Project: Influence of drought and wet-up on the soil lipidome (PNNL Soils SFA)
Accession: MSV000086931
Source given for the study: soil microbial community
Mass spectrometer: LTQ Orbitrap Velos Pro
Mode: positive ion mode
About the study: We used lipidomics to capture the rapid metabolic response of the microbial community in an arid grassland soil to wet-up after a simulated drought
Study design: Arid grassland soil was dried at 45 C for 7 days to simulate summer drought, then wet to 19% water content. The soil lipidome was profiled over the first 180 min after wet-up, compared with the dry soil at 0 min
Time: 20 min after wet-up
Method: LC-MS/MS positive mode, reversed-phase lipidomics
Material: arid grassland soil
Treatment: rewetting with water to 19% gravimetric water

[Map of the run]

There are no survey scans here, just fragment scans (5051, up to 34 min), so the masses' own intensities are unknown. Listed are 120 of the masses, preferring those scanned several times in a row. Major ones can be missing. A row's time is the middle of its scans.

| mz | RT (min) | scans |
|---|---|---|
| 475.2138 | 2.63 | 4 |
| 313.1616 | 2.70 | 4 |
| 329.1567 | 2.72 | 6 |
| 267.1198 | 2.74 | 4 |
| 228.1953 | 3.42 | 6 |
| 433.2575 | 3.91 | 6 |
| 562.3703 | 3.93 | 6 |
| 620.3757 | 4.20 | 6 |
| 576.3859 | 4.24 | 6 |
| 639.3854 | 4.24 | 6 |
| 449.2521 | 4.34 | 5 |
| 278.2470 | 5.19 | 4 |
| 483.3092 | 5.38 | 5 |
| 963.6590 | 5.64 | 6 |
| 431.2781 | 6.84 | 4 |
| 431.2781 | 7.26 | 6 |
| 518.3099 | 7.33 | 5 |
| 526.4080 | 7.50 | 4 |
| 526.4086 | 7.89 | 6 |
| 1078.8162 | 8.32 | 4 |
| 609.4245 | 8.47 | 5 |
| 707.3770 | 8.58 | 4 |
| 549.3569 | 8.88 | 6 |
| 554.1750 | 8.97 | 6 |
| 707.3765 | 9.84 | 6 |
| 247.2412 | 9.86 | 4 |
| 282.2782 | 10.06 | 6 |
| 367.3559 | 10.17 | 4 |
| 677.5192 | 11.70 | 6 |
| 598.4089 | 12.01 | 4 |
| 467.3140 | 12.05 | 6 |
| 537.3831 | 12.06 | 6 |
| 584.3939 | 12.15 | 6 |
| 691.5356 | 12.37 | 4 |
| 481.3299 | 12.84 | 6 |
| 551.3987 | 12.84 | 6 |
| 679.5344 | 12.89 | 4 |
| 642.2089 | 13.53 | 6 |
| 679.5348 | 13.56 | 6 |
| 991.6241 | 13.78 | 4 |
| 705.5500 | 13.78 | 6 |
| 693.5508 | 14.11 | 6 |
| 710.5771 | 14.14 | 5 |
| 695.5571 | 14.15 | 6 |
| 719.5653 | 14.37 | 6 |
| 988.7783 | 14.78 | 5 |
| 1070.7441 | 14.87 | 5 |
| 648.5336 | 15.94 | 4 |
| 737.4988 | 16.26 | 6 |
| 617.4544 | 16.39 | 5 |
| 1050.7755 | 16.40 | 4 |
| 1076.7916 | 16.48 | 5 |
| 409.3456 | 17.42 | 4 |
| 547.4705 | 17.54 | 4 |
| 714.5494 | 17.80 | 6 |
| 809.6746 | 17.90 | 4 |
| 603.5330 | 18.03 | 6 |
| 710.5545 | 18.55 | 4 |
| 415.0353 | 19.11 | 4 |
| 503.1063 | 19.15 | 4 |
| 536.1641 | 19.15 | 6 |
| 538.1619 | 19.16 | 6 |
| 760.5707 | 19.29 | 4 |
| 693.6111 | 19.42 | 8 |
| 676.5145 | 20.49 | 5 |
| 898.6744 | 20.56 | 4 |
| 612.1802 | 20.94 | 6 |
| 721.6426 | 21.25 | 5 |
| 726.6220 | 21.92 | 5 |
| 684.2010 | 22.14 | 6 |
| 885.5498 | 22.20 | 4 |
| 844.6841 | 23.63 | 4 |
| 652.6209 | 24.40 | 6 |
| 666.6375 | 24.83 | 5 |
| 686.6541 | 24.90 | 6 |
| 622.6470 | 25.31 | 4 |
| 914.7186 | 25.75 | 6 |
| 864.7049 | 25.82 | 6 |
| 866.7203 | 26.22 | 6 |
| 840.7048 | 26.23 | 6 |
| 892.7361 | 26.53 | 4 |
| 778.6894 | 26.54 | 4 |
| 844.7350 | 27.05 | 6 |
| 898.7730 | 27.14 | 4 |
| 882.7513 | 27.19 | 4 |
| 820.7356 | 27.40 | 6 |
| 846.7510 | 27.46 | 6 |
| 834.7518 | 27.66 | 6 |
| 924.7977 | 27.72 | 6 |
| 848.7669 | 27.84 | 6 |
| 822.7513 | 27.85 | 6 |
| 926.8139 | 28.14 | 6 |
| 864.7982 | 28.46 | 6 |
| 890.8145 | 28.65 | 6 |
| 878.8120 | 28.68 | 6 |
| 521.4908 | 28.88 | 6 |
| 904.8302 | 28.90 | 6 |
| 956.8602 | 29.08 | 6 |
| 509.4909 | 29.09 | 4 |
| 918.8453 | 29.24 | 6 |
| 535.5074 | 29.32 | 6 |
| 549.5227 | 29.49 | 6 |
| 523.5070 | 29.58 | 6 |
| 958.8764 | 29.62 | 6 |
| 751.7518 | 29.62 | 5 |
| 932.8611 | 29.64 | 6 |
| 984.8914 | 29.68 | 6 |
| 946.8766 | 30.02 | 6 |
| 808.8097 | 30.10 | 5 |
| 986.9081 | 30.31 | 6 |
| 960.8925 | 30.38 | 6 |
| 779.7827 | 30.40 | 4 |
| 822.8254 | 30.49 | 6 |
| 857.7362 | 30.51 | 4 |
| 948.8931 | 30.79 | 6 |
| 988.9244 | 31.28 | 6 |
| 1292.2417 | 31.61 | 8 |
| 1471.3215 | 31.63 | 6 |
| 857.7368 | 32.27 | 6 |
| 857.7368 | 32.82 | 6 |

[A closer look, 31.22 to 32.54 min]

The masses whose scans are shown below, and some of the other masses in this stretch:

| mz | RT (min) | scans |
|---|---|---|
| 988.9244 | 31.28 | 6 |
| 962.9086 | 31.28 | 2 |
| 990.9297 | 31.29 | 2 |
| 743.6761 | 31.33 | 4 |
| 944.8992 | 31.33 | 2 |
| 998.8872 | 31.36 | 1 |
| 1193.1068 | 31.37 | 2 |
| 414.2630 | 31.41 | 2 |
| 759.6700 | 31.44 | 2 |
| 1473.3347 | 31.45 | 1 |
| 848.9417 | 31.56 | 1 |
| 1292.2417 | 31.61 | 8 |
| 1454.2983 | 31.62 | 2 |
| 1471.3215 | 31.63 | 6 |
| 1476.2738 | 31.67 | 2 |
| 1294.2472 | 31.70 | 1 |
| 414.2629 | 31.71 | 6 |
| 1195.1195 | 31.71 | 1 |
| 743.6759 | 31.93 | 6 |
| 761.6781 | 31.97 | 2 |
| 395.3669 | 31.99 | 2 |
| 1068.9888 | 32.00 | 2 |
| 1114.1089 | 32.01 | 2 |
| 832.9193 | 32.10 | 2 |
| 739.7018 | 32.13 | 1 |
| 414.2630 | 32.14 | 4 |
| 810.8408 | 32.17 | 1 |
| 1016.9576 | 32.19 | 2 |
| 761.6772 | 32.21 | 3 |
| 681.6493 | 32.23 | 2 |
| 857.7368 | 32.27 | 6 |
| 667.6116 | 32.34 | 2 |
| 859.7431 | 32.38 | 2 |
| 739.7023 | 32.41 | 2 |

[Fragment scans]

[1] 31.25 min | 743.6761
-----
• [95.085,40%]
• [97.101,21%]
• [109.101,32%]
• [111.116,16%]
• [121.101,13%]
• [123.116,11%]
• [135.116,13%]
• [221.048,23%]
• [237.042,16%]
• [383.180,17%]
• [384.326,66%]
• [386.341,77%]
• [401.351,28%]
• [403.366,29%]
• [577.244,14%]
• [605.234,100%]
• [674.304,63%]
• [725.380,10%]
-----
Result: Best ion formula, uncertain: C49H88N2NaO+. This scan alone may not settle the call. Estimated probability 0.81.
Assigned peaks:
- 403.366 = C26H47N2O+
- 401.351 = C26H45N2O+
- 386.341 = C26H44NO+
- 384.326 = C26H42NO+
- 135.116 = C10H15+
- 123.116 = C9H15+
- 121.101 = C9H13+
- 111.116 = C8H15+
- 109.101 = C8H13+
- 97.101 = C7H13+
- 95.085 = C7H11+

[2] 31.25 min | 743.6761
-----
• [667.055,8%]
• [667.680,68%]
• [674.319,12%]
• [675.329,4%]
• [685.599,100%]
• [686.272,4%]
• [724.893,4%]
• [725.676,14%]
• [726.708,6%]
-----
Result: Best ion formula, uncertain: C49H88N2NaO+. This scan alone may not settle the call. Estimated probability 0.89.
Assigned peaks:
- 685.599 = C45H78N2NaO+ (loss of C4H10)

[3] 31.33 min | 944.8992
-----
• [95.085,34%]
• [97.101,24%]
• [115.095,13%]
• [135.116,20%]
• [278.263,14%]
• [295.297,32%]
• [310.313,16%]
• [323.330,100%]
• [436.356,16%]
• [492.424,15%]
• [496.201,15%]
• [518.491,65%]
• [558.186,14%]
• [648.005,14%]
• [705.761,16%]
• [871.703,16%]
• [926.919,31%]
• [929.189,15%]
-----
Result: Best ion formula, uncertain: C61H118NO5+. This scan alone may not settle the call. Estimated probability 0.69.
Assigned peaks:
- 518.491 = C34H64NO2+
- 436.356 = C30H46NO+
- 323.330 = C22H43O+
- 295.297 = C20H39O+
- 135.116 = C10H15+
- 97.101 = C7H13+
- 95.085 = C7H11+

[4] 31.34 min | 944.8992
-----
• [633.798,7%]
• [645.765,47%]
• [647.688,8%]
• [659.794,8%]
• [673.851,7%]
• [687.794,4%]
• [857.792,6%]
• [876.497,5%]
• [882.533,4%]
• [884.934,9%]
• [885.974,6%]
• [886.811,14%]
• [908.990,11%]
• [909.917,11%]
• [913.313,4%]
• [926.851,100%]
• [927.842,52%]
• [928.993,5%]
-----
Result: Best ion formula, uncertain: C61H118NO5+. This scan alone may not settle the call.

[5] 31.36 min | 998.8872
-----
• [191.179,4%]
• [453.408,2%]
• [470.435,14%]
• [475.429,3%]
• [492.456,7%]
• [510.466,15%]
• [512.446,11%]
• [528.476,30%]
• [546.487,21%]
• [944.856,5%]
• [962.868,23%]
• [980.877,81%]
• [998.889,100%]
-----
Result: Losses from the precursor: H2O to 980.877, 2 H2O to 962.868. Formula: undetermined. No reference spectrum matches.

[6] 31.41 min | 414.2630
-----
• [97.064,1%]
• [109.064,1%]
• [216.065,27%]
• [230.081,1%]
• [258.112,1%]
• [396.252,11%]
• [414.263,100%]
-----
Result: Ion C25H36NO4+, likely [M+H]+ of C25H35NO4; structure open. Estimated probability 0.99.
Candidates for C25H35NO4 [M+H]+, with the chance of each:
- CCC(C)CC(C)CCC1CCCC(c2c(O)c(-c3ccc(O)cc3)c[nH]c2=O)O1: 21%
- CCC(C)CC(C)CCC1CCCC(c2c(O)c(-c3ccccc3)cn(O)c2=O)O1 (in silico): 4%
- something else: 75%
Assigned peaks:
- 414.263 = precursor
- 396.252 = C25H34NO3+ (loss of H2O)
- 230.081 = C13H12NO3+
- 216.065 = C12H10NO3+
- 109.064 = C7H9O+
- 97.064 = C6H9O+

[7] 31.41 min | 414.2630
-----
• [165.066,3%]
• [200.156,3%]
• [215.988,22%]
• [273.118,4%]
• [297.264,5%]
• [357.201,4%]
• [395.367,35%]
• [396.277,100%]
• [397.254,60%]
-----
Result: The ion is C25H36NO4+. This scan alone may not settle the call. Much of the strong signal is not assigned to this ion.

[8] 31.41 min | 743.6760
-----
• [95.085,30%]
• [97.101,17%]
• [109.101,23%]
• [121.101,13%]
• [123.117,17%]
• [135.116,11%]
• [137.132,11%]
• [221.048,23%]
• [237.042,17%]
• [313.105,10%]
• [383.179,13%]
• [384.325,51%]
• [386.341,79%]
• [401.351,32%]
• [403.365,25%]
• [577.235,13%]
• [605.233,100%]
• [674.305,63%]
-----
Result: Small ions: 137.132 C10H17+, 135.116 C10H15+, 123.117 C9H15+, 121.101 C9H13+, 109.101 C8H13+, 97.101 C7H13+, 95.085 C7H11+. Formula: undetermined. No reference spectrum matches.

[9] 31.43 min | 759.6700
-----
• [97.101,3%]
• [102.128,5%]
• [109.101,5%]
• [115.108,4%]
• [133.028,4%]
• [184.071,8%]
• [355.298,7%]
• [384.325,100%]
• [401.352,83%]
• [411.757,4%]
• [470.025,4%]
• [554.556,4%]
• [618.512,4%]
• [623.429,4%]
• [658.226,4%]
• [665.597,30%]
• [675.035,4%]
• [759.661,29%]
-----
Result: Small ions: 102.128 C6H16N+. Candidate ion formulas, none certain: C46H87N4O4+, score 0.12. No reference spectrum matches.

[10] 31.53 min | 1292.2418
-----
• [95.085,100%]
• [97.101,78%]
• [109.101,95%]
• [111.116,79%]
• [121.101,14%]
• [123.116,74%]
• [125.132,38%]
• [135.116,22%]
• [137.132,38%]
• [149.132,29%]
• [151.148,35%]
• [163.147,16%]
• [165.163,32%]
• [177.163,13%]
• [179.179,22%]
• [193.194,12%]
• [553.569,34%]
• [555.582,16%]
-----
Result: Small ions: 165.163 C12H21+, 163.147 C12H19+, 151.148 C11H19+, 149.132 C11H17+, 137.132 C10H17+, 135.116 C10H15+, 125.132 C9H17+, 123.116 C9H15+, 121.101 C9H13+, 111.116 C8H15+, 109.101 C8H13+, 97.101 C7H13+, 95.085 C7H11+. Formula: undetermined. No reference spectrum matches.

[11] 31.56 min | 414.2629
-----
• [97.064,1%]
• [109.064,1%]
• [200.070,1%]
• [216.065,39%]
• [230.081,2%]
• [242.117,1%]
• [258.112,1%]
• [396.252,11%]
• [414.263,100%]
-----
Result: Ion C25H36NO4+, likely [M+H]+ of C25H35NO4; structure open. Estimated probability 0.99.
Candidates for C25H35NO4 [M+H]+, with the chance of each:
- CCC(C)CC(C)CCC1CCCC(c2c(O)c(-c3ccc(O)cc3)c[nH]c2=O)O1: 21%
- CCC(C)CC(C)CCC1CCCC(c2c(O)c(-c3ccccc3)cn(O)c2=O)O1 (in silico): 4%
- something else: 75%
Assigned peaks:
- 414.263 = precursor
- 396.252 = C25H34NO3+ (loss of H2O)
- 230.081 = C13H12NO3+
- 216.065 = C12H10NO3+

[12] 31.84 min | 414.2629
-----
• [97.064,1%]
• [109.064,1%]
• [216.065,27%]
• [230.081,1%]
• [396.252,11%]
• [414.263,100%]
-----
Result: Ion C25H36NO4+, likely [M+H]+ of C25H35NO4; structure open. Estimated probability 0.99.
Candidates for C25H35NO4 [M+H]+, with the chance of each:
- CCC(C)CC(C)CCC1CCCC(c2c(O)c(-c3ccc(O)cc3)c[nH]c2=O)O1: 21%
- CCC(C)CC(C)CCC1CCCC(c2c(O)c(-c3ccccc3)cn(O)c2=O)O1 (in silico): 4%
- something else: 75%
Assigned peaks:
- 414.263 = precursor
- 396.252 = C25H34NO3+ (loss of H2O)
- 230.081 = C13H12NO3+
- 216.065 = C12H10NO3+

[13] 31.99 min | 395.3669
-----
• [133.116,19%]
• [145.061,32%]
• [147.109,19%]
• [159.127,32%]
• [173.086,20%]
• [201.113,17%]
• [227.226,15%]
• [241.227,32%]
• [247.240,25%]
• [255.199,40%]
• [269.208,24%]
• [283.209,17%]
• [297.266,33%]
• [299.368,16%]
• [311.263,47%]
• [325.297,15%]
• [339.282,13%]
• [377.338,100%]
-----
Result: Best ion formula, uncertain: C29H47+. This scan alone may not settle the call. Much of the strong signal is not assigned to this ion.

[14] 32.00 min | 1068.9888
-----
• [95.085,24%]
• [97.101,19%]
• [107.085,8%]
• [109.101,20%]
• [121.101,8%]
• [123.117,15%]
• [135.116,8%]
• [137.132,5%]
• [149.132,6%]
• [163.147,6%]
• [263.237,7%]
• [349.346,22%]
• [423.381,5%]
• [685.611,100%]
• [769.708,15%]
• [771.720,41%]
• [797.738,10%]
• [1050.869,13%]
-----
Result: Ion C69H130NO6+, likely [M+NH4]+ of C69H126O6; structure open. Estimated probability 0.97. Likely class: Glycerolipids.
Assigned peaks:
- 797.738 = C53H97O4+
- 771.720 = C51H95O4+
- 769.708 = C51H93O4+
- 685.611 = C45H81O4+
- 423.381 = C27H51O3+
- 349.346 = C24H45O+
- 163.147 = C12H19+
- 149.132 = C11H17+
- 137.132 = C10H17+
- 135.116 = C10H15+
- 123.117 = C9H15+
- 121.101 = C9H13+
- 109.101 = C8H13+
- 107.085 = C8H11+
- 97.101 = C7H13+
- 95.085 = C7H11+

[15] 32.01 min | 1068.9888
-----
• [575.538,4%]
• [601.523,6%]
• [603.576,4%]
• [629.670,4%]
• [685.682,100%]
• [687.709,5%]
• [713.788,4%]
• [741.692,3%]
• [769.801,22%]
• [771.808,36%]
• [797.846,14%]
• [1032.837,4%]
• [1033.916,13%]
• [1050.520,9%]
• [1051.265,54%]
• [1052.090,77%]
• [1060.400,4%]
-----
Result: The ion is C69H130NO6+. This scan alone may not settle the call.

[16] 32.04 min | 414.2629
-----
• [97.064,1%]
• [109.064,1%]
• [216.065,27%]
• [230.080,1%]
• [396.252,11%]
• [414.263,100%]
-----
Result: Ion C25H36NO4+, likely [M+H]+ of C25H35NO4; structure open. Estimated probability 0.99.
Candidates for C25H35NO4 [M+H]+, with the chance of each:
- CCC(C)CC(C)CCC1CCCC(c2c(O)c(-c3ccc(O)cc3)c[nH]c2=O)O1: 21%
- CCC(C)CC(C)CCC1CCCC(c2c(O)c(-c3ccccc3)cn(O)c2=O)O1 (in silico): 4%
- something else: 75%
Assigned peaks:
- 414.263 = precursor
- 396.252 = C25H34NO3+ (loss of H2O)
- 230.080 = C13H12NO3+
- 216.065 = C12H10NO3+
- 109.064 = C7H9O+

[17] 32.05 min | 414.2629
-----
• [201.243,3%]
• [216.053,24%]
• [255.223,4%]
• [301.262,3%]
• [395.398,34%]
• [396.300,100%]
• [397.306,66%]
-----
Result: The ion is C25H36NO4+. This scan alone may not settle the call. Much of the strong signal is not assigned to this ion.

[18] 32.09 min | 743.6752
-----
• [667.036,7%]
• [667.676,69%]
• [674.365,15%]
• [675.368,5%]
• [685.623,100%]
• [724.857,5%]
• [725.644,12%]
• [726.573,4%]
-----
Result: Best ion formula, uncertain: C49H88N2NaO+. This scan alone may not settle the call. Estimated probability 0.80.
Assigned peaks:
- 685.623 = C47H82NaO+ (loss of C2H6N2)
- 667.676 = C47H87O+ (loss of C2HN2Na)

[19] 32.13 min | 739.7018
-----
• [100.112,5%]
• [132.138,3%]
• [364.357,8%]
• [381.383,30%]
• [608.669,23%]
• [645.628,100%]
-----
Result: Small ions: 100.112 C6H14N+. Candidate ion formulas, none certain: C49H91N2O2+, score 0.49. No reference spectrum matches.

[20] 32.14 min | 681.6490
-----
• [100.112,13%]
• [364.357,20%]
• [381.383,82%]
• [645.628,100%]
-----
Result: Tentatively CCCCCCC(O)CCCCCCCCCCC(=O)NCCCCCCNC(=O)CCCCCCCCCCC(O)CCCCCC or a related isomer (C42H84N2O4, [M+H]+). Estimated probability 0.58. Likely class: Fatty Acyls.
Assigned peaks:
- 645.628 = C42H81N2O2+ (loss of 2 H2O)
- 381.383 = C24H49N2O+
- 364.357 = C24H46NO+
- 100.112 = C6H14N+

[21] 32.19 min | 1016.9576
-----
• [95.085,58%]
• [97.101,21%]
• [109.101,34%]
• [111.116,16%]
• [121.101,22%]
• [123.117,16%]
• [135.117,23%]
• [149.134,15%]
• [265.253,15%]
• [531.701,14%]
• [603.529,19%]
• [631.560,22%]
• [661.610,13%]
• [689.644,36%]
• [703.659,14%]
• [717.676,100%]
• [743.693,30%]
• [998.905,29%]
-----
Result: triacylglycerol; TG 62:2; C65H122O6; [M+NH4]+. Only the total of carbons and double bonds is known.
Assigned peaks:
- 717.676 = C47H89O4+
- 703.659 = C46H87O4+
- 689.644 = C45H85O4+
- 661.610 = C43H81O4+
- 135.117 = C10H15+
- 123.117 = C9H15+
- 121.101 = C9H13+
- 111.116 = C8H15+
- 109.101 = C8H13+
- 97.101 = C7H13+
- 95.085 = C7H11+

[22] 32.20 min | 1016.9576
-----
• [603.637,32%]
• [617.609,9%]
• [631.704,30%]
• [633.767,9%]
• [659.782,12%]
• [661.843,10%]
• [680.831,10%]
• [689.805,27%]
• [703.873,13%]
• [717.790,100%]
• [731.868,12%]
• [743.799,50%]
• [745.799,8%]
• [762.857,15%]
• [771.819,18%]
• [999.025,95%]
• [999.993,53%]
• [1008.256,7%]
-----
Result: Best ion formula, uncertain: C65H126NO6+. This scan alone may not settle the call.

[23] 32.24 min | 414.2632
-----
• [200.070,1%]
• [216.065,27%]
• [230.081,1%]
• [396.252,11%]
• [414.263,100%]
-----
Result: Ion C25H36NO4+, likely [M+H]+ of C25H35NO4; structure open. Estimated probability 0.99.
Candidates for C25H35NO4 [M+H]+, with the chance of each:
- CCC(C)CC(C)CCC1CCCC(c2c(O)c(-c3ccc(O)cc3)c[nH]c2=O)O1: 21%
- CCC(C)CC(C)CCC1CCCC(c2c(O)c(-c3ccccc3)cn(O)c2=O)O1 (in silico): 4%
- something else: 75%
Assigned peaks:
- 414.263 = precursor
- 396.252 = C25H34NO3+ (loss of H2O)
- 230.081 = C13H12NO3+
- 216.065 = C12H10NO3+

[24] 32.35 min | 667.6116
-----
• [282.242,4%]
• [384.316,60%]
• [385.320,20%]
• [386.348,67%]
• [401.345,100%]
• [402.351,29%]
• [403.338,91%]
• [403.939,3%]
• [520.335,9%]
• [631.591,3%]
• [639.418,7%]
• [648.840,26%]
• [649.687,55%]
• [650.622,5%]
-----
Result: Best ion formula, uncertain: C44H79N2O2+. This scan alone may not settle the call.

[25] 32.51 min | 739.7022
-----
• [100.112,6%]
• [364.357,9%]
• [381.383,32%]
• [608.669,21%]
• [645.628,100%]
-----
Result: Small ions: 100.112 C6H14N+. Candidate ion formulas, none certain: C49H91N2O2+, score 0.47. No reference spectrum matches.

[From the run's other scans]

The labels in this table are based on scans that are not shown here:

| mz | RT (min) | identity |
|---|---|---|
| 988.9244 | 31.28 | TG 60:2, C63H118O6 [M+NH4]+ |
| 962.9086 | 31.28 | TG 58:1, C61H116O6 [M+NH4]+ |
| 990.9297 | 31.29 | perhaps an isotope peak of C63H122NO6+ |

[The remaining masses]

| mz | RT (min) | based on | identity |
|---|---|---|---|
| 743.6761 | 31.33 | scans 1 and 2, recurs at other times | tentatively C49H88N2NaO+ (perhaps background, or a peak's tail) |
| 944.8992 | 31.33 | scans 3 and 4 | tentatively C61H118NO5+ |
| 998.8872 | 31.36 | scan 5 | unassigned |
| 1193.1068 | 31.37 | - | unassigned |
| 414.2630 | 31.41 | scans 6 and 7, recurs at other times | probably C25H35NO4 [M+H]+ (perhaps background, or a peak's tail) |
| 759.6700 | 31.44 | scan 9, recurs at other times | unassigned (perhaps background, or a peak's tail) |
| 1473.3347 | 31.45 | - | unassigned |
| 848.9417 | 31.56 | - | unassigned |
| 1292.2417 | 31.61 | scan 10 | unassigned |
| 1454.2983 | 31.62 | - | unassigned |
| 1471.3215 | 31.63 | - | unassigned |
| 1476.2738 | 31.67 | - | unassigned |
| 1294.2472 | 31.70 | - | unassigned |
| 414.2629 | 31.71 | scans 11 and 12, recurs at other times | probably C25H35NO4 [M+H]+ (perhaps background, or a peak's tail) |
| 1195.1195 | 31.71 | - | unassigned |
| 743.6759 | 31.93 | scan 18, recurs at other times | tentatively C49H88N2NaO+ (perhaps background, or a peak's tail) |
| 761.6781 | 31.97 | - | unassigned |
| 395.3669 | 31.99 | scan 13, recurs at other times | tentatively C29H47+ (the spectrum may be mixed) (perhaps background, or a peak's tail) |
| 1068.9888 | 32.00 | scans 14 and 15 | probably C69H126O6 [M+NH4]+ |
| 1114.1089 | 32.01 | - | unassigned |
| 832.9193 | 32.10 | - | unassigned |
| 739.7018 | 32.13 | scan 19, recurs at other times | unassigned (perhaps background, or a peak's tail) |
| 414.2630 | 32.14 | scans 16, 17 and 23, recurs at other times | probably C25H35NO4 [M+H]+ (perhaps background, or a peak's tail) |
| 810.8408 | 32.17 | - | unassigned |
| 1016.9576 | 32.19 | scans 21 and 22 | TG 62:2, C65H122O6 [M+NH4]+ |
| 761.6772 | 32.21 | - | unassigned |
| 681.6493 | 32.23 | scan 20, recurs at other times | tentatively CCCCCCC(O)CCCCCCCCCCC(=O)NCCCCCCNC(=O)CCCCCCCCCCC(O)CCCCCC or an isomer, C42H84N2O4 [M+H]+, usually a lab contaminant (perhaps background, or a peak's tail) |
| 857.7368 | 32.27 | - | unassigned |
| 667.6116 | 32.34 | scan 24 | tentatively C44H79N2O2+ |
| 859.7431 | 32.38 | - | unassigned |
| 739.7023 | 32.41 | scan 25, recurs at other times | unassigned (perhaps background, or a peak's tail) |